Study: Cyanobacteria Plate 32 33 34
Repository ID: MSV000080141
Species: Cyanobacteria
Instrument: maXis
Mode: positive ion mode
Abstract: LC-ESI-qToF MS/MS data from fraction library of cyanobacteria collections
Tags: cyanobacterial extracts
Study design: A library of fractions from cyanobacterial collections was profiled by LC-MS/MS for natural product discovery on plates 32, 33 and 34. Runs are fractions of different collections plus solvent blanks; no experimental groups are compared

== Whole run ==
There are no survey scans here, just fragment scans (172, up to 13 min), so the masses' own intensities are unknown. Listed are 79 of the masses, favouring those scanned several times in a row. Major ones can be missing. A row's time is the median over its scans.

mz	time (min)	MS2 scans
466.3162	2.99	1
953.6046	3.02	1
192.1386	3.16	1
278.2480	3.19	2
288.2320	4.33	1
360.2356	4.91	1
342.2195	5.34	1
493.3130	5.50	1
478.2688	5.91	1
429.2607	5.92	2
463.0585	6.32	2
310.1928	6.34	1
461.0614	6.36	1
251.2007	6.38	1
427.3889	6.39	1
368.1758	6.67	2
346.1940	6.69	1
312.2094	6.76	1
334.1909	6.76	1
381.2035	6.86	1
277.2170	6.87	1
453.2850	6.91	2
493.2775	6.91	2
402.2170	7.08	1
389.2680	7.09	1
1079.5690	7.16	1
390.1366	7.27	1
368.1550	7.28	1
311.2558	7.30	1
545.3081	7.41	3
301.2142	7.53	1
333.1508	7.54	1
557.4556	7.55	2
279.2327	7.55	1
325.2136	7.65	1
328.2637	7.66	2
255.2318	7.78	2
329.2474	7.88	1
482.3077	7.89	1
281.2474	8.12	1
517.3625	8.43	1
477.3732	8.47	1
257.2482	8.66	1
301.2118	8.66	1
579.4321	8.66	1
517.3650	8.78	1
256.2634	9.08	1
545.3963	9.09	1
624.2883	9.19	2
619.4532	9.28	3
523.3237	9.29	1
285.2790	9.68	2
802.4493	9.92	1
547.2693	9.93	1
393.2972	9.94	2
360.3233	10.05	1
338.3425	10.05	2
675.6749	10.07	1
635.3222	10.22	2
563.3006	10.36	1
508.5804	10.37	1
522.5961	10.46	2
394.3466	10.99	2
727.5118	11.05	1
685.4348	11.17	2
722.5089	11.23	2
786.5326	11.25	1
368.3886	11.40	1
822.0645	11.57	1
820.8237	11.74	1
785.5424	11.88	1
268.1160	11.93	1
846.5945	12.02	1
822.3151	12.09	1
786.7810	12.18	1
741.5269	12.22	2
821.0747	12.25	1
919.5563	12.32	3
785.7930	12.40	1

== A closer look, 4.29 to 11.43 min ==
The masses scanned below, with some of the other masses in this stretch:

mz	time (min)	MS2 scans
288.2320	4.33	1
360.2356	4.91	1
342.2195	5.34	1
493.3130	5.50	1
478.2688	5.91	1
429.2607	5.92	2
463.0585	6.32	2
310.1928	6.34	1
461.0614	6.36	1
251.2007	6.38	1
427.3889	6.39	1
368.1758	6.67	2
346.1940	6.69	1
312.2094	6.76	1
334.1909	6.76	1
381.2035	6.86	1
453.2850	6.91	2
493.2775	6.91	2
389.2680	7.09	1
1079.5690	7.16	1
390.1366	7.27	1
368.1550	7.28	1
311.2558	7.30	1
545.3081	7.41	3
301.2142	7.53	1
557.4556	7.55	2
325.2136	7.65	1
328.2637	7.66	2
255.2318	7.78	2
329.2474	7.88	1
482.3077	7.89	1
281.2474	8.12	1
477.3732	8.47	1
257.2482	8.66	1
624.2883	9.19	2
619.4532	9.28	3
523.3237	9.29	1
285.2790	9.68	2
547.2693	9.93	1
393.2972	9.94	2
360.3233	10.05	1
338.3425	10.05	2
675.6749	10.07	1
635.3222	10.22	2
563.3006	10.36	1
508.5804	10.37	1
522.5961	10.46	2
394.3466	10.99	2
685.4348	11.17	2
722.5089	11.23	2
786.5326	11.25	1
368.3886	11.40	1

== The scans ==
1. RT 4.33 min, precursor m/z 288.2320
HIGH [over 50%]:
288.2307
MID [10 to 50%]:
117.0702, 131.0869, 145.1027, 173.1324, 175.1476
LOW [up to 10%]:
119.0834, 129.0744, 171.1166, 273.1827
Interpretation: Ion formula C19H30NO+; adduct and structure open. This scan alone may not settle the call.

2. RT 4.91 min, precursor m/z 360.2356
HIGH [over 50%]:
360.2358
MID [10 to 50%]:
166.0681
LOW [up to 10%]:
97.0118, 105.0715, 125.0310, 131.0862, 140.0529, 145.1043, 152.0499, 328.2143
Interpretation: Ion C22H34NOS+, likely [M+H]+ of C22H33NOS; structure open. This scan alone may not settle the call.
Chance of each structure for C22H33NOS [M+H]+: Curacin D, C=CCC(CCC=CC=CCCC=CC1CSC(C2CC2C)=N1)OC: 0.33; C=CCC(CCC(C)=CC=CCCC=CC1CSC(C2CC2)=N1)OC: 0.13; C=CCC(O)CCC(C)=CC=CCCC=CC1CSC(C2CC2C)=N1: 0.05; not listed: 0.49
Assigned peaks: 131.0862 C10H11+; 140.0529 C7H10NS+; 145.1043 C8H17S+; 152.0499 C11H6N+; 166.0681 C9H12NS+; 360.2358 C22H34NOS+ (precursor)

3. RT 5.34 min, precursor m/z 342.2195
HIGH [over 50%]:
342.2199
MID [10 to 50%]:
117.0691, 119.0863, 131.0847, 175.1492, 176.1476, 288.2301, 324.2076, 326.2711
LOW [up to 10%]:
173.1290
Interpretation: Precursor loses H2O to 324.2076. By mass alone: 119.0863 C9H11+, 117.0691 C9H9+.

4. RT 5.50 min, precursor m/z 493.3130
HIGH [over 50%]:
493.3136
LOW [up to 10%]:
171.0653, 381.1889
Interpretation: Tentatively CC(C)(C)CC(C)(C)c1ccc(OCCOCCOCCOCCOCCOCCO)cc1 (C26H46O7, [M+Na]+). This scan alone may not settle the call.
Chance of each structure for C26H46O7 [M+Na]+: CC(C)(C)CC(C)(C)c1ccc(OCCOCCOCCOCCOCCOCCO)cc1: 0.63; not listed: 0.37
Assigned peaks: 171.0653 C8H11O4+; 381.1889 C18H30NaO7+; 493.3136 C26H46NaO7+ (precursor)

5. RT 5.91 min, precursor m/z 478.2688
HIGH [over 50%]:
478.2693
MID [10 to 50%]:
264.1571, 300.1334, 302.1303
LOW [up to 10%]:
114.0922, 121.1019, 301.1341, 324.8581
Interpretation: By mass alone: 121.1019 C9H13+, 114.0922 C6H12NO+.

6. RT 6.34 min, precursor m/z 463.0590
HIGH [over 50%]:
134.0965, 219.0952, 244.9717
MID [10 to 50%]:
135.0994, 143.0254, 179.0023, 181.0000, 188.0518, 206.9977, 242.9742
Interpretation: Ion formula probably C20H24Cl3N2O2S+. What was isolated is the M+2 isotope of that ion.

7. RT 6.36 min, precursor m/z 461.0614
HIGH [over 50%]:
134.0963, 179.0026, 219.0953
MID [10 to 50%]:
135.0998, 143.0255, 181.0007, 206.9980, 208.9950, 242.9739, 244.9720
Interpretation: Tentatively Barbamide, COC(=CC(=O)N(C)C(Cc1ccccc1)c1nccs1)CC(C)C(Cl)(Cl)Cl (C20H23Cl3N2O2S, [M+H]+).
Chance of each structure for C20H23Cl3N2O2S [M+H]+: Barbamide, COC(=CC(=O)N(C)C(Cc1ccccc1)c1nccs1)CC(C)C(Cl)(Cl)Cl: 0.55; not listed: 0.45
Assigned peaks: 134.0963 C9H12N+; 143.0255 C7H8ClO+; 179.0026 C7H9Cl2O+; 208.9950 C8H11Cl2S+; 242.9739 C6H9Cl2N2O2S+

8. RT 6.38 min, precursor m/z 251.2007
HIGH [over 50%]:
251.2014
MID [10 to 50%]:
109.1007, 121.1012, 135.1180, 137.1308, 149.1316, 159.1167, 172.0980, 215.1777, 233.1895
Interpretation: Ion formula C16H27O2+; adduct and structure open. This scan alone may not settle the call.

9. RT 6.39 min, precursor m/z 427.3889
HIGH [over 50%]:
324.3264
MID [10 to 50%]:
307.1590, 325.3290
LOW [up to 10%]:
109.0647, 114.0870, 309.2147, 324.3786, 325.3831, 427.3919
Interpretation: Ion C25H51N2O3+, likely [M+H]+ of C25H50N2O3; structure open.
Chance of each structure for C25H50N2O3 [M+H]+: carboxymethyl-dimethyl-[3-(octadecanoylamino)propyl]azanium, CCCCCCCCCCCCCCCCCC(=O)NCCC[N+](C)(C)CC(=O)[O-]: 0.45; CC(C)CCCCCCCCCCCCCCC(=O)NCCC[N+](C)(C)CC(=O)[O-]: 0.04; not listed: 0.51
Assigned peaks: 109.0647 C7H9O+; 324.3264 C21H42NO+; 325.3831 C23H49+; 427.3919 C25H51N2O3+ (precursor)

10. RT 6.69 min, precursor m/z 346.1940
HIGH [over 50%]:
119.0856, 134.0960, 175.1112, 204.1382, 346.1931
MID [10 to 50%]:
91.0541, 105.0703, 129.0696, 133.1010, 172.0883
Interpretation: By mass alone: 134.0960 C9H12N+, 133.1010 C10H13+, 129.0696 C10H9+, 119.0856 C9H11+, 105.0703 C8H9+, 91.0541 C7H7+. Often a marker: 91.0541 (benzyl or tropylium); isomers are possible. Tentative formulas, best first: C21H29ClNO+, score 0.27.

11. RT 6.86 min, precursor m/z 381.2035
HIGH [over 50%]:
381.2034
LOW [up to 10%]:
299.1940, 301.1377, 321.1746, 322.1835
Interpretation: Ion formula probably C22H30NaO4+. Another ion of the same compound would help confirm this.

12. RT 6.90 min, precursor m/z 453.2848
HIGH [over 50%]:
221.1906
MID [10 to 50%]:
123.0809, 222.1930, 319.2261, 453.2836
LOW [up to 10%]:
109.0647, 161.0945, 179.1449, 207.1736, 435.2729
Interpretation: Ion formula probably C25H41O7+.
Assigned peaks: 123.0809 C8H11O+; 221.1906 C15H25O+; 319.2261 C20H31O3+; 435.2729 C25H39O6+; 453.2836 C25H41O7+ (precursor)

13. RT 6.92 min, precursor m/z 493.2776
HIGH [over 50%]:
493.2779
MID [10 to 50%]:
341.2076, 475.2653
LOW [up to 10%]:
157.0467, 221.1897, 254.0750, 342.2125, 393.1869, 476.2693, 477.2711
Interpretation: Ion C25H42NaO8+, likely [M+Na]+ of C25H42O8; structure open.
Chance of each structure for C25H42O8 [M+Na]+: CCCCCC(O)C=CC1C(=O)CC(O)C1CCCCCCC(=O)OC(CO)COC(C)=O: 0.16; CCCCCC(O)C=CC1C(=O)CC(O)C1CCCCCCC(=O)OCC(CO)OC(C)=O: 0.13; CCCCCC(O)C=CC1C(=O)CC(O)C1CCCCCCC(=O)OCC(O)COC(C)=O: 0.10; not listed: 0.61
Assigned peaks: 157.0467 C5H10NaO4+; 221.1897 C15H25O+; 341.2076 C20H30NaO3+; 393.1869 C19H30NaO7+; 475.2653 C25H40NaO7+; 493.2779 C25H42NaO8+ (precursor)

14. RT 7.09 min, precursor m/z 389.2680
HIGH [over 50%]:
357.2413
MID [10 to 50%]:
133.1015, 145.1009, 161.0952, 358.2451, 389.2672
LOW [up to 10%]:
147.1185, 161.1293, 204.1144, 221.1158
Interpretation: Ion C24H37O4+, likely [M+H]+ of C24H36O4; structure open.
Assigned peaks: 133.1015 C10H13+; 145.1009 C11H13+; 161.0952 C11H13O+; 221.1158 C13H17O3+; 357.2413 C23H33O3+; 389.2672 C24H37O4+ (precursor)

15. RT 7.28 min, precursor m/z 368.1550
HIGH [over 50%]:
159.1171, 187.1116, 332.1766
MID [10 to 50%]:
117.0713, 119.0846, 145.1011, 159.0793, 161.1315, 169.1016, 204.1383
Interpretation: Precursor loses HCl to 332.1766. By mass alone: 169.1016 C13H13+, 159.1171 C12H15+, 145.1011 C11H13+.

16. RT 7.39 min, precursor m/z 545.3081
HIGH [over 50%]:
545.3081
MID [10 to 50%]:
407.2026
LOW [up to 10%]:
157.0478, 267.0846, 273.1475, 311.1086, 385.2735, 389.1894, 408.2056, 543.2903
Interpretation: Unknown.

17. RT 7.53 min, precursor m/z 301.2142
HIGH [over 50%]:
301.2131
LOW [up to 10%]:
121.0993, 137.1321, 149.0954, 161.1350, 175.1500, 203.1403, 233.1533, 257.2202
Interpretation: Ion formula probably C18H30NaO2+.

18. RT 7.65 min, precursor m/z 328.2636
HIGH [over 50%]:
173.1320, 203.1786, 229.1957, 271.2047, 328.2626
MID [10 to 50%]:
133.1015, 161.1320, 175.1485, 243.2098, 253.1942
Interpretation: Ion formula probably C22H34NO+. Another ion of the same compound would help confirm this.
Assigned peaks: 133.1015 C10H13+; 161.1320 C12H17+; 173.1320 C13H17+; 175.1485 C13H19+; 203.1786 C15H23+; 229.1957 C17H25+; 243.2098 C18H27+; 253.1942 C19H25+; 271.2047 C19H27O+; 328.2626 C22H34NO+ (precursor)

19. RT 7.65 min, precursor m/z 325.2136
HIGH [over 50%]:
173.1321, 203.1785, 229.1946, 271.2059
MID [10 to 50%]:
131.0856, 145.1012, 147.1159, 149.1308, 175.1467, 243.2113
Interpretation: Ion formula probably C20H30NaO2+.
Assigned peaks: 131.0856 C10H11+; 145.1012 C11H13+; 147.1159 C11H15+; 173.1321 C13H17+; 203.1785 C15H23+; 229.1946 C17H25+; 243.2113 C18H27+; 271.2059 C19H27O+

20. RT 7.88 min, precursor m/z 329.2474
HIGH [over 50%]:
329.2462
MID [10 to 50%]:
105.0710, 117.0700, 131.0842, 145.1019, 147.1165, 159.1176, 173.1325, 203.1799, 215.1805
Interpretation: Ion formula C22H33O2+; adduct and structure open.

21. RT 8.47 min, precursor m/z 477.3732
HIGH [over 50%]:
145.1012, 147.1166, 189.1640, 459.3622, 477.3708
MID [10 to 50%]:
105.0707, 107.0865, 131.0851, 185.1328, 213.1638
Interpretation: Ion formula probably C33H49O2+.
Assigned peaks: 105.0707 C8H9+; 107.0865 C8H11+; 131.0851 C10H11+; 145.1012 C11H13+; 147.1166 C11H15+; 185.1328 C14H17+; 189.1640 C14H21+; 213.1638 C16H21+; 459.3622 C33H47O+; 477.3708 C33H49O2+ (precursor)

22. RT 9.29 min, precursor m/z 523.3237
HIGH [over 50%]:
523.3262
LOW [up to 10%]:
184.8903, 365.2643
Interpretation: Ion formula probably C27H48NaO8+. This scan alone may not settle the call.
Chance of each structure for C27H48O8 [M+Na]+: 2,3-diacetyloxypropyl 12-acetyloxyoctadecanoate, CCCCCCC(CCCCCCCCCCC(=O)OCC(COC(C)=O)OC(C)=O)OC(C)=O: 0.30; CCCCCCCC(CCCCCCCCCC(=O)OCC(COC(C)=O)OC(C)=O)OC(C)=O: 0.05; not listed: 0.65
Assigned peaks: 365.2643 C20H38NaO4+; 523.3262 C27H48NaO8+ (precursor)

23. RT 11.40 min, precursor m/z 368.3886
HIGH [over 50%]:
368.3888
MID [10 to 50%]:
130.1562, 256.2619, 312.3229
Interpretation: Ion formula C24H50NO+; adduct and structure open. This scan alone may not settle the call.

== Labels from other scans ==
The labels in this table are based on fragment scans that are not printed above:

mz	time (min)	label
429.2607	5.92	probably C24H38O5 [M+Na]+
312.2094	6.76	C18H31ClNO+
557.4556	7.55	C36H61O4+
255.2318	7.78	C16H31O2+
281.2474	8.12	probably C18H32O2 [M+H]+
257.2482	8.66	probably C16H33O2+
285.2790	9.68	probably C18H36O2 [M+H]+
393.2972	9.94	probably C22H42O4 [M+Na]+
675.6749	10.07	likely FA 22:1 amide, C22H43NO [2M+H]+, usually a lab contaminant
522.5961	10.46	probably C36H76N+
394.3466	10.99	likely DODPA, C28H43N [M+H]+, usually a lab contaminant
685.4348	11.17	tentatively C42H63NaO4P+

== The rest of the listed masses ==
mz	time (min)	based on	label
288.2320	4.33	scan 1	probably C19H30NO+
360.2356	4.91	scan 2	probably C22H33NOS [M+H]+
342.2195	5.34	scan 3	unknown
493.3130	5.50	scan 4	tentatively CC(C)(C)CC(C)(C)c1ccc(OCCOCCOCCOCCOCCOCCO)cc1, C26H46O7 [M+Na]+, usually a lab contaminant
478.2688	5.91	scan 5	unknown
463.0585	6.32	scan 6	perhaps an isotope peak of C20H24Cl3N2O2S+
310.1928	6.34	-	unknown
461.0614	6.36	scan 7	tentatively Barbamide, C20H23Cl3N2O2S [M+H]+
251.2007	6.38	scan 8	probably C16H27O2+
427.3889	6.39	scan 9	probably C25H50N2O3 [M+H]+
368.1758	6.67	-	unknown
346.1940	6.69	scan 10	unknown
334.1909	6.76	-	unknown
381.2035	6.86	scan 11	tentatively C22H30NaO4+
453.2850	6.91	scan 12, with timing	probably [M+H-H2O]+ of the molecule that gives 493.2775 (C25H42O8)
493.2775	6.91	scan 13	probably C25H42O8 [M+Na]+
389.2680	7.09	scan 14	probably C24H36O4 [M+H]+
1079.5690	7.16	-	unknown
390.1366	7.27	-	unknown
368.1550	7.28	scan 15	unknown
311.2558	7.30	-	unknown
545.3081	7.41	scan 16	unknown
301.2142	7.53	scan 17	tentatively C18H30NaO2+
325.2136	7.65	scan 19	tentatively C20H30NaO2+
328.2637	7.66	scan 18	tentatively C22H34NO+
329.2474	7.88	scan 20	probably C22H33O2+
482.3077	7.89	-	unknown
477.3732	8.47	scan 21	tentatively C33H49O2+
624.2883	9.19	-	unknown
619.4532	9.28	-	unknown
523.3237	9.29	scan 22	tentatively C27H48NaO8+
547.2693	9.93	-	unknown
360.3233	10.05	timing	probably [M+Na]+ of the molecule that gives 675.6749 (likely FA 22:1 amide), usually a lab contaminant
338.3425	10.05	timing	probably [M+H]+ of the molecule that gives 675.6749 (likely FA 22:1 amide), usually a lab contaminant
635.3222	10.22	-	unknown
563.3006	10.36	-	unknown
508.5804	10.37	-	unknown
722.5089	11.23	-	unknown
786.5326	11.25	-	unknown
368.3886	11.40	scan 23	probably C24H50NO+

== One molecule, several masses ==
- At 6.91 min, 2 masses probably come from one molecule, C25H42O8: 493.2775 [M+Na]+ and 453.2850 [M+H-H2O]+.
- At 10.07 min, 3 masses probably come from one molecule, likely FA 22:1 amide (C22H43NO), usually a lab contaminant: 675.6749 [2M+H]+, 338.3425 [M+H]+ and 360.3233 [M+Na]+.